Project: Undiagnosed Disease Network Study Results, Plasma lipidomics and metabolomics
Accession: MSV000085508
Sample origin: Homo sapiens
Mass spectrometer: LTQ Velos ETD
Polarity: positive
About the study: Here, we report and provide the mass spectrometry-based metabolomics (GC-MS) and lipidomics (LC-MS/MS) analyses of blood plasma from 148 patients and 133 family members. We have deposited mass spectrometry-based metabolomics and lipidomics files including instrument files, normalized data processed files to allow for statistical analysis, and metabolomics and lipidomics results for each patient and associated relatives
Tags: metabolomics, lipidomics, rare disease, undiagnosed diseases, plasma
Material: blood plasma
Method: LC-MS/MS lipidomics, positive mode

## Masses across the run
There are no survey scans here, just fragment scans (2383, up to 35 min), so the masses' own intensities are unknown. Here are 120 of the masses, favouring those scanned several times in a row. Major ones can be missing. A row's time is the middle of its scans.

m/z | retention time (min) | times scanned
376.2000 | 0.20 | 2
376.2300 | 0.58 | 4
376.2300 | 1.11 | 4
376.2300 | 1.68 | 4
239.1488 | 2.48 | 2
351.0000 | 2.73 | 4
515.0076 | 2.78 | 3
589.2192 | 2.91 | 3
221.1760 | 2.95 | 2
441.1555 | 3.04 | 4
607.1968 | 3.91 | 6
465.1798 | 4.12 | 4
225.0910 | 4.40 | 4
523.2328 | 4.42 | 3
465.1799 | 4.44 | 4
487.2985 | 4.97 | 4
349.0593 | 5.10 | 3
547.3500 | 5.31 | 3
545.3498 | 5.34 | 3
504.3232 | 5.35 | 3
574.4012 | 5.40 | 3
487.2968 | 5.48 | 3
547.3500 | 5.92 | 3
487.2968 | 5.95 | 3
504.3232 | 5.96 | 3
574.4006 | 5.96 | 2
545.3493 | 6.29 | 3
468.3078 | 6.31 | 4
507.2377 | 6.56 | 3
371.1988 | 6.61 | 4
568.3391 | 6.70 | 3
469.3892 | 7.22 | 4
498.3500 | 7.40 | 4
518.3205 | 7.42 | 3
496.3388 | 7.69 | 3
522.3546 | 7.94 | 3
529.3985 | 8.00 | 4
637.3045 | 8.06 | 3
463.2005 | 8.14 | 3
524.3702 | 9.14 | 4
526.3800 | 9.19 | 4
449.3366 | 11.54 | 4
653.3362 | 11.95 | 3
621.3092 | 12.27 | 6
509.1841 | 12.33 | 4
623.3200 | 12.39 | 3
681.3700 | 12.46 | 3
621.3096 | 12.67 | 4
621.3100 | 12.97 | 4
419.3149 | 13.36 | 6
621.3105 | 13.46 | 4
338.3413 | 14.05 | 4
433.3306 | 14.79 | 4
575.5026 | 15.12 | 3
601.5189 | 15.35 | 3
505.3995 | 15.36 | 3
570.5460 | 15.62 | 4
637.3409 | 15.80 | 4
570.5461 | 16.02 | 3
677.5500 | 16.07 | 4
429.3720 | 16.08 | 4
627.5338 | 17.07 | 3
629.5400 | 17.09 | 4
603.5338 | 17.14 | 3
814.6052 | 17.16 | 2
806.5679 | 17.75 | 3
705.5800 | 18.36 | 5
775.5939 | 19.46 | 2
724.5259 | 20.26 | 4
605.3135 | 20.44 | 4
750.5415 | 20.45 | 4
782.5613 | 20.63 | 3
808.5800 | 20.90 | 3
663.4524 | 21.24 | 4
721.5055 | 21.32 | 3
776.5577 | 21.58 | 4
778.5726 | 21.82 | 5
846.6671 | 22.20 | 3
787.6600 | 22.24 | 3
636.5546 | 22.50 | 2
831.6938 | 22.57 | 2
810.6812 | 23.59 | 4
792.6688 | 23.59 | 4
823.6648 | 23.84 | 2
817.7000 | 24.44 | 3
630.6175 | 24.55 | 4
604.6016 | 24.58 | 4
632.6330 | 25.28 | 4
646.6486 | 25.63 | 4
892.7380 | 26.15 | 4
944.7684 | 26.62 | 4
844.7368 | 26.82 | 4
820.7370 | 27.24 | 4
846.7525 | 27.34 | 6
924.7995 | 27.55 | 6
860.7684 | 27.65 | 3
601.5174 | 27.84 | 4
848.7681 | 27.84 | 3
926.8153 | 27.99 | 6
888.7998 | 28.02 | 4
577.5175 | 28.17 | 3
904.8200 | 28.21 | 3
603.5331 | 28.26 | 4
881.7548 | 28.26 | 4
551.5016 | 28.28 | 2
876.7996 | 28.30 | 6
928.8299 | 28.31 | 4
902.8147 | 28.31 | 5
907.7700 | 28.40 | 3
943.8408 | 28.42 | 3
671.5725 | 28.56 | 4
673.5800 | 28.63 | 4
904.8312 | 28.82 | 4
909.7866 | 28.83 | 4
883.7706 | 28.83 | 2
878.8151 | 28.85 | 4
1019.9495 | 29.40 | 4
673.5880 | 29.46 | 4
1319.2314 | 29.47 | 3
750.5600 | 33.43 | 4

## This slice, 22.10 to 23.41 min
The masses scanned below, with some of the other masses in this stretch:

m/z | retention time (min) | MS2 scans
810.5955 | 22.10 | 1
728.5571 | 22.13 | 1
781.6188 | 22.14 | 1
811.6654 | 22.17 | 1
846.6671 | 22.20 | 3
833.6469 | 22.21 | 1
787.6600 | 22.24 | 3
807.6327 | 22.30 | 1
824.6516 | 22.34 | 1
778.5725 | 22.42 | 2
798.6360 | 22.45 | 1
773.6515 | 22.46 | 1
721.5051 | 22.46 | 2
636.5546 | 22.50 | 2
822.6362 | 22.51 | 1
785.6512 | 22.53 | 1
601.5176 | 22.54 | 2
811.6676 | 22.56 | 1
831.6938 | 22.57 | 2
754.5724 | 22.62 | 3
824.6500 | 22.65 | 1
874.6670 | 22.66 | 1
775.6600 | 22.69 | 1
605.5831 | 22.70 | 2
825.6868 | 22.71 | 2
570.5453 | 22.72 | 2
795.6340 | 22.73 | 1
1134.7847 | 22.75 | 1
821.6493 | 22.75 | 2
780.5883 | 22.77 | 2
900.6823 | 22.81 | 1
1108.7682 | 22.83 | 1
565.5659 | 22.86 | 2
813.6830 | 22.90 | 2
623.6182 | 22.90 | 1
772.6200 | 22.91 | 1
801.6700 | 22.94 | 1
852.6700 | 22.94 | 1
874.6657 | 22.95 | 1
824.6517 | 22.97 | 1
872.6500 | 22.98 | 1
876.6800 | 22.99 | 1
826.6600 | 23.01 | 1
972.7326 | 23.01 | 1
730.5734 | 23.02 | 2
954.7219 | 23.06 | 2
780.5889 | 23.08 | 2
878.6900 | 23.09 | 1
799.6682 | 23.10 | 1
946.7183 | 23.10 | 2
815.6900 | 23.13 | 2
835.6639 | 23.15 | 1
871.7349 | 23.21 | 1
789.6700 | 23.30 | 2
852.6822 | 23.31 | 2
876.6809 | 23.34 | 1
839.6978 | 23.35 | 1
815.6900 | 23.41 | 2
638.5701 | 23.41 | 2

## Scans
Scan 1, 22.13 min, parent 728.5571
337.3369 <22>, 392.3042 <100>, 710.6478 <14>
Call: Tentatively the lipid PE 36:1 (C41H80NO8P, [M+H-H2O]+).

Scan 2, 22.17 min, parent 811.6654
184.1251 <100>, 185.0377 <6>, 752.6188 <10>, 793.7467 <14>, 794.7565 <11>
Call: Likely the lipid SM 42:3;O2 (C47H91N2O6P, [M+H]+). This scan alone may not settle the call.
Peak formulas, by exact mass:
  m/z 752.6188 C44H85N2O5P+•

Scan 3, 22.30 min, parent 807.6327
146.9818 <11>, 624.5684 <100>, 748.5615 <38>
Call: Tentatively the lipid SM 40:2;O2 (C45H89N2O6P, [M+Na]+).
Peak formulas, by exact mass:
  m/z 146.9818 C2H5NaO4P+
  m/z 748.5615 C42H80NNaO6P+

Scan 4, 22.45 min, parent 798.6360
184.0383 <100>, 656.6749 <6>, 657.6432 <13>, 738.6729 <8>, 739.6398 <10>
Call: Ion C46H89NO7P+, likely [M+H]+ of C46H88NO7P; structure open. Likely class: Glycerophospholipids. This scan alone may not settle the call.
Peak formulas, by exact mass:
  m/z 184.0383 C11H6NO2+

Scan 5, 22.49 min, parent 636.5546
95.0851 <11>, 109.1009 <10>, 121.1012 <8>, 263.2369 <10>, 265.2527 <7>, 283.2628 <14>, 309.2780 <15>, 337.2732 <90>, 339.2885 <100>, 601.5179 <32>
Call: diacylglycerol; DG 18:1_18:2; C39H70O5; [M+NH4]+.
Peak formulas, by exact mass:
  m/z 95.0851 C7H11+
  m/z 109.1009 C8H13+
  m/z 121.1012 C9H13+
  m/z 263.2369 C18H31O+
  m/z 265.2527 C18H33O+
  m/z 283.2628 C18H35O2+
  m/z 309.2780 C20H37O2+
  m/z 337.2732 C21H37O3+
  m/z 339.2885 C21H39O3+
  m/z 601.5179 C39H69O4+

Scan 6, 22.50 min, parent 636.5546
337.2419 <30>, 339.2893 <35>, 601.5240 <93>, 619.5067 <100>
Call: Ion formula probably C39H74NO5+.

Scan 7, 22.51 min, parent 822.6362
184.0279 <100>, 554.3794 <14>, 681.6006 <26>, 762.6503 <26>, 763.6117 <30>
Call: Tentatively the lipid PC O-40:5 (C48H88NO7P, [M+H]+).
Peak formulas, by exact mass:
  m/z 184.0279 C8H9O3P+•

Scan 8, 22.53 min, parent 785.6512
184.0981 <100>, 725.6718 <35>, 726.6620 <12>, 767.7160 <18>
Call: Ion formula C45H90N2O6P+; adduct and structure open. This scan alone may not settle the call.

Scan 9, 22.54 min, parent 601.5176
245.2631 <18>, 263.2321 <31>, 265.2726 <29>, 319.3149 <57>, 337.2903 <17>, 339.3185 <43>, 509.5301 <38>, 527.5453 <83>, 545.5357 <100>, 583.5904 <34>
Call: Comes out with scan 5, and together they fit one molecule, C39H70O5, as [M+NH4]+ there and [M+H-H2O]+ here. The ion is then C39H69O4+.

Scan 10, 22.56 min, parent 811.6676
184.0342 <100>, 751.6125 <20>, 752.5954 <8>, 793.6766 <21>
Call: Ion formula probably C47H92N2O6P+. This scan alone may not settle the call. Some main peaks are unassigned, so the spectrum may be mixed.

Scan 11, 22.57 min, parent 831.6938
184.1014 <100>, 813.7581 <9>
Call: Likely the lipid SM 42:1;O3 (C47H95N2O7P, [M+H]+). This scan alone may not settle the call.

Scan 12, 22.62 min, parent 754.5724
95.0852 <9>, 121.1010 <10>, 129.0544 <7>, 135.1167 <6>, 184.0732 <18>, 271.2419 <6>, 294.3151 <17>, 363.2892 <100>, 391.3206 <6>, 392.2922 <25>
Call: Ion formula C43H81NO7P+; adduct and structure open. Likely class: Glycerophospholipids.
Peak formulas, by exact mass:
  m/z 95.0852 C7H11+
  m/z 121.1010 C9H13+
  m/z 129.0544 C6H9O3+
  m/z 135.1167 C10H15+
  m/z 184.0732 C5H15NO4P+
  m/z 271.2419 C20H31+
  m/z 294.3151 C20H40N+
  m/z 363.2892 C23H39O3+
  m/z 391.3206 C25H43O3+
  m/z 392.2922 C20H43NO4P+

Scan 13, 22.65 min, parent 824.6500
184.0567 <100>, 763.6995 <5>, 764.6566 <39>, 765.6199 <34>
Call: Ion formula probably C48H91NO7P+. This scan alone may not settle the call.

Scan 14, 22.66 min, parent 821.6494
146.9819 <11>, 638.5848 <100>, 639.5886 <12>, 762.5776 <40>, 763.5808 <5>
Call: Ion C46H91N2NaO6P+, likely [M+Na]+ of C46H91N2O6P; structure open. Likely class: Sphingolipids.
Peak formulas, by exact mass:
  m/z 146.9819 C2H5NaO4P+
  m/z 762.5776 C43H82NNaO6P+

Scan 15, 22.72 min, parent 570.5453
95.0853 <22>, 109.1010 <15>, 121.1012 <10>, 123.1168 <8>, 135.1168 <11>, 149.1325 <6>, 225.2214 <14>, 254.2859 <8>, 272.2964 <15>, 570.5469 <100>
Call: Low-mass fragments fit 149.1325 C11H17+, 135.1168 C10H15+, 123.1168 C9H15+, 121.1012 C9H13+, 109.1010 C8H13+, 95.0853 C7H11+. No confident formula. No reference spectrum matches.

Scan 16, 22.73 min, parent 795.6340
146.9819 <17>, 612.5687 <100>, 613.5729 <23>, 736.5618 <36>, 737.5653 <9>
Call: Ion C44H89N2NaO6P+, likely [M+Na]+ of C44H89N2O6P; structure open. Likely class: Sphingolipids.
Peak formulas, by exact mass:
  m/z 146.9819 C2H5NaO4P+
  m/z 736.5618 C41H80NNaO6P+

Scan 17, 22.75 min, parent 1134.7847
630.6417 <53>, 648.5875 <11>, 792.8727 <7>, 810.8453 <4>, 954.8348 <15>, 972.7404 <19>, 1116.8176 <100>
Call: Ion formula C60H112NO18+; adduct and structure open. This scan alone may not settle the call.

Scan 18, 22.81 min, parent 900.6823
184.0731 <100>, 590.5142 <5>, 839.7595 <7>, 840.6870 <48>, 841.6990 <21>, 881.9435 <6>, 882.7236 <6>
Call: Likely the lipid PC O-46:8 (C54H94NO7P, [M+H]+).
Peak formulas, by exact mass:
  m/z 184.0731 C5H15NO4P+
  m/z 590.5142 C37H68NO4+

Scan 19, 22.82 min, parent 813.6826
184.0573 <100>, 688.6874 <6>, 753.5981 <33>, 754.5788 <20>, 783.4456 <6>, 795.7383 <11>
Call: Ion formula probably C47H94N2O6P+. This scan alone may not settle the call. Some main peaks are unassigned, so the spectrum may be mixed.

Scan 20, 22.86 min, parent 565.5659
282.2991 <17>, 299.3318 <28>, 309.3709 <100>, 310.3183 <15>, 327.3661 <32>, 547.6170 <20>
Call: Ion formula C36H73N2O2+; adduct and structure open. This scan alone may not settle the call. Some main peaks are unassigned, so the spectrum may be mixed.

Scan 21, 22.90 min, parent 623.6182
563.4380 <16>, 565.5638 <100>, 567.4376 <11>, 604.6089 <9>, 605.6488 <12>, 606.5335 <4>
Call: Reads as inorganic or metal-containing ion. This scan alone may not settle the call.

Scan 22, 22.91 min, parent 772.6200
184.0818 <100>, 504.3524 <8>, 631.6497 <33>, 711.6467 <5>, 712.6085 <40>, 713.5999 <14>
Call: Ion formula probably C44H87NO7P+. This scan alone may not settle the call.

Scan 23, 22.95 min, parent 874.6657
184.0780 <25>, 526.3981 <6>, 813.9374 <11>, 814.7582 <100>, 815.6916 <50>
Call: Ion formula probably C52H93NO7P+. This scan alone may not settle the call. Some main peaks are unassigned, so the spectrum may be mixed.

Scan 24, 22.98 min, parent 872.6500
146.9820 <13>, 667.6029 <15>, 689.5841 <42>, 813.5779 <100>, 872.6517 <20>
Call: Ion C50H92NNaO7P+, likely [M+Na]+ of C50H92NO7P; structure open. Likely class: Glycerophospholipids.
Peak formulas, by exact mass:
  m/z 146.9820 C2H5NaO4P+
  m/z 667.6029 C45H79O3+
  m/z 813.5779 C47H83NaO7P+
  m/z 872.6517 C50H92NNaO7P+ precursor

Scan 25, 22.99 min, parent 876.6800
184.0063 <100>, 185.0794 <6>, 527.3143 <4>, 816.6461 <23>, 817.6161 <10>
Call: Ion formula probably C52H95NO7P+. This scan alone may not settle the call.
Peak formulas, by exact mass:
  m/z 527.3143 C28H48O7P+

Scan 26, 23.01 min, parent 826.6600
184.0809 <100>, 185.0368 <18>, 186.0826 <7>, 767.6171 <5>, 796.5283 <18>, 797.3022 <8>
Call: Ion formula probably C48H91NO7P+. The selected precursor is its M+2 isotope peak.

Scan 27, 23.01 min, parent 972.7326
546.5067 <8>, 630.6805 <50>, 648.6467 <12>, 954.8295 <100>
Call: Ion formula C54H102NO13+; adduct and structure open. This scan alone may not settle the call. Some main peaks are unassigned, so the spectrum may be mixed.

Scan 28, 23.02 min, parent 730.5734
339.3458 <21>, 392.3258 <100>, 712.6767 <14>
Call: Ion formula probably C41H81NO7P+. This scan alone may not settle the call.

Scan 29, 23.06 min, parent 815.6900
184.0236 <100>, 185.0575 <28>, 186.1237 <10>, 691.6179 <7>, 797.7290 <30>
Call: Ion formula probably C47H94N2O6P+. The selected precursor is its M+2 isotope peak.

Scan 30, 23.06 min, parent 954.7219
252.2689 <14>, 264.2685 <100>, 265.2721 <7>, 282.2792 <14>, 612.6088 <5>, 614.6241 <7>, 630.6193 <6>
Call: Tentatively the lipid Hex2Cer 42:2;O2 (C54H101NO13, [M+H-H2O]+).
Peak formulas, by exact mass:
  m/z 252.2689 C17H34N+
  m/z 264.2685 C18H34N+
  m/z 282.2792 C18H36NO+
  m/z 612.6088 C42H78NO+
  m/z 614.6241 C42H80NO+
  m/z 630.6193 C42H80NO2+

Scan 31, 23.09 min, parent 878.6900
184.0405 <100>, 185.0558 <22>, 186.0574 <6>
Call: Ion formula probably C52H95NO7P+. The selected precursor is its M+2 isotope peak.

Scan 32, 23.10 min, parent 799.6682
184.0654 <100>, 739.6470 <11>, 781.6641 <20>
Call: Ion C46H92N2O6P+, likely [M+H]+ of C46H91N2O6P; structure open. This scan alone may not settle the call.
Peak formulas, by exact mass:
  m/z 739.6470 C44H88N2O4P+

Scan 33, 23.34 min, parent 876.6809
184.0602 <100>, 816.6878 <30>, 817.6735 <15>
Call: Tentatively the lipid PC O-44:6 (C52H94NO7P, [M+H]+). This scan alone may not settle the call.
Peak formulas, by exact mass:
  m/z 184.0602 C8H10NO4+
  m/z 817.6735 C50H92NO5P+•

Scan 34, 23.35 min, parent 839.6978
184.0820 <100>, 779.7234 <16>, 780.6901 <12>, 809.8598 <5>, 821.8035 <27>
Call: Ion formula probably C49H96N2O6P+. This scan alone may not settle the call.

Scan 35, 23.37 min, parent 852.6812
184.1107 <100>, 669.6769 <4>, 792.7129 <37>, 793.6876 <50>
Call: Ion formula probably C50H95NO7P+. This scan alone may not settle the call.

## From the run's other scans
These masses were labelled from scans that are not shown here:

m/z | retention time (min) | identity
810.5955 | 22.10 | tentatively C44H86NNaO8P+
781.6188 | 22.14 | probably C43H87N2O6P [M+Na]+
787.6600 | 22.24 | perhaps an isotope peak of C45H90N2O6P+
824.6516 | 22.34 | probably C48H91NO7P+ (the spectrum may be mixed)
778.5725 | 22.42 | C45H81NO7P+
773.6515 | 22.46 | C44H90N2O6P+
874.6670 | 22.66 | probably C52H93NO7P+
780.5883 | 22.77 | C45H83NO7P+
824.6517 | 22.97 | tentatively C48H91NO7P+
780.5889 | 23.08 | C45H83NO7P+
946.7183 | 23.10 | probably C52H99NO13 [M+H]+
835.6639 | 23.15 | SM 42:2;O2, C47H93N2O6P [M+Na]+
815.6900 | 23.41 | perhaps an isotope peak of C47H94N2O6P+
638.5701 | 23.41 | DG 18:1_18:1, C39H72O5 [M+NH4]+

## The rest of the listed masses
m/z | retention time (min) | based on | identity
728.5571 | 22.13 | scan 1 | tentatively PE 36:1, C41H80NO8P [M+H-H2O]+
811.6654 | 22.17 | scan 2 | likely SM 42:3;O2, C47H91N2O6P [M+H]+
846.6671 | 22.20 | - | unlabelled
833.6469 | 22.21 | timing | probably [M+Na]+ of the molecule that gives 811.6654 (likely SM 42:3;O2)
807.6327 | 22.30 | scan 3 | tentatively SM 40:2;O2, C45H89N2O6P [M+Na]+
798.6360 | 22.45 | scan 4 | probably C46H88NO7P [M+H]+
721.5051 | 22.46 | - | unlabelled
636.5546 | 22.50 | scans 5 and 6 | DG 18:1_18:2, C39H70O5 [M+NH4]+
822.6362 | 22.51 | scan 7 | tentatively PC O-40:5, C48H88NO7P [M+H]+
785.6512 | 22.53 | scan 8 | probably C45H90N2O6P+
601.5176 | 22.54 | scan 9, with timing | probably [M+H-H2O]+ of the molecule that gives 636.5546 (DG 18:1_18:2)
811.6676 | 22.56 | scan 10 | tentatively C47H92N2O6P+ (the spectrum may be mixed)
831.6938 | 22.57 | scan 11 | likely SM 42:1;O3, C47H95N2O7P [M+H]+
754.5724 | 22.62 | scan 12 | C43H81NO7P+
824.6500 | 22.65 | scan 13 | tentatively C48H91NO7P+
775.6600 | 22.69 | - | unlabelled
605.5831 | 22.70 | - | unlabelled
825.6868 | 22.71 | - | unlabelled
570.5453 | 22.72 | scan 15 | unlabelled
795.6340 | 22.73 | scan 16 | probably C44H89N2O6P [M+Na]+
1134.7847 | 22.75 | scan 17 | probably C60H112NO18+
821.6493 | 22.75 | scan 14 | probably C46H91N2O6P [M+Na]+
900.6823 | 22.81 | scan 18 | likely PC O-46:8, C54H94NO7P [M+H]+
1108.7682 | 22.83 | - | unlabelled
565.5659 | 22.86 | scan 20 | probably C36H73N2O2+ (the spectrum may be mixed)
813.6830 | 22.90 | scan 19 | tentatively C47H94N2O6P+ (the spectrum may be mixed)
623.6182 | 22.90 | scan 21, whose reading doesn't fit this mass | unlabelled
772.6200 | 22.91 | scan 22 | tentatively C44H87NO7P+
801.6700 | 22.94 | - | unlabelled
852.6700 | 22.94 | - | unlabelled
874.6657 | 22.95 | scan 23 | tentatively C52H93NO7P+ (the spectrum may be mixed)
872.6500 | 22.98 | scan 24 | probably C50H92NO7P [M+Na]+
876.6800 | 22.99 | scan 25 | tentatively C52H95NO7P+
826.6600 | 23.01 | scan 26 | perhaps an isotope peak of C48H91NO7P+
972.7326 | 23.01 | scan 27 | probably C54H102NO13+ (the spectrum may be mixed)
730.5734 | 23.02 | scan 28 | tentatively C41H81NO7P+
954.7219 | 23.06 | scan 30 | tentatively Hex2Cer 42:2;O2, C54H101NO13 [M+H-H2O]+
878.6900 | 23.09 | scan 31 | perhaps an isotope peak of C52H95NO7P+
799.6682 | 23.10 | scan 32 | probably C46H91N2O6P [M+H]+
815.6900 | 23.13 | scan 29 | perhaps an isotope peak of C47H94N2O6P+
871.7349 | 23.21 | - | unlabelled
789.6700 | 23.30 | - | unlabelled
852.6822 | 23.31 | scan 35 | tentatively C50H95NO7P+
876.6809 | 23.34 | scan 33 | tentatively PC O-44:6, C52H94NO7P [M+H]+
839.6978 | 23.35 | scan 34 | tentatively C49H96N2O6P+

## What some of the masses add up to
- At 22.17 min, 2 masses probably come from one molecule, likely SM 42:3;O2 (C47H91N2O6P): 811.6654 [M+H]+ and 833.6469 [M+Na]+.
- At 22.50 min, 2 masses probably come from one molecule, DG 18:1_18:2 (C39H70O5): 636.5546 [M+NH4]+ and 601.5176 [M+H-H2O]+.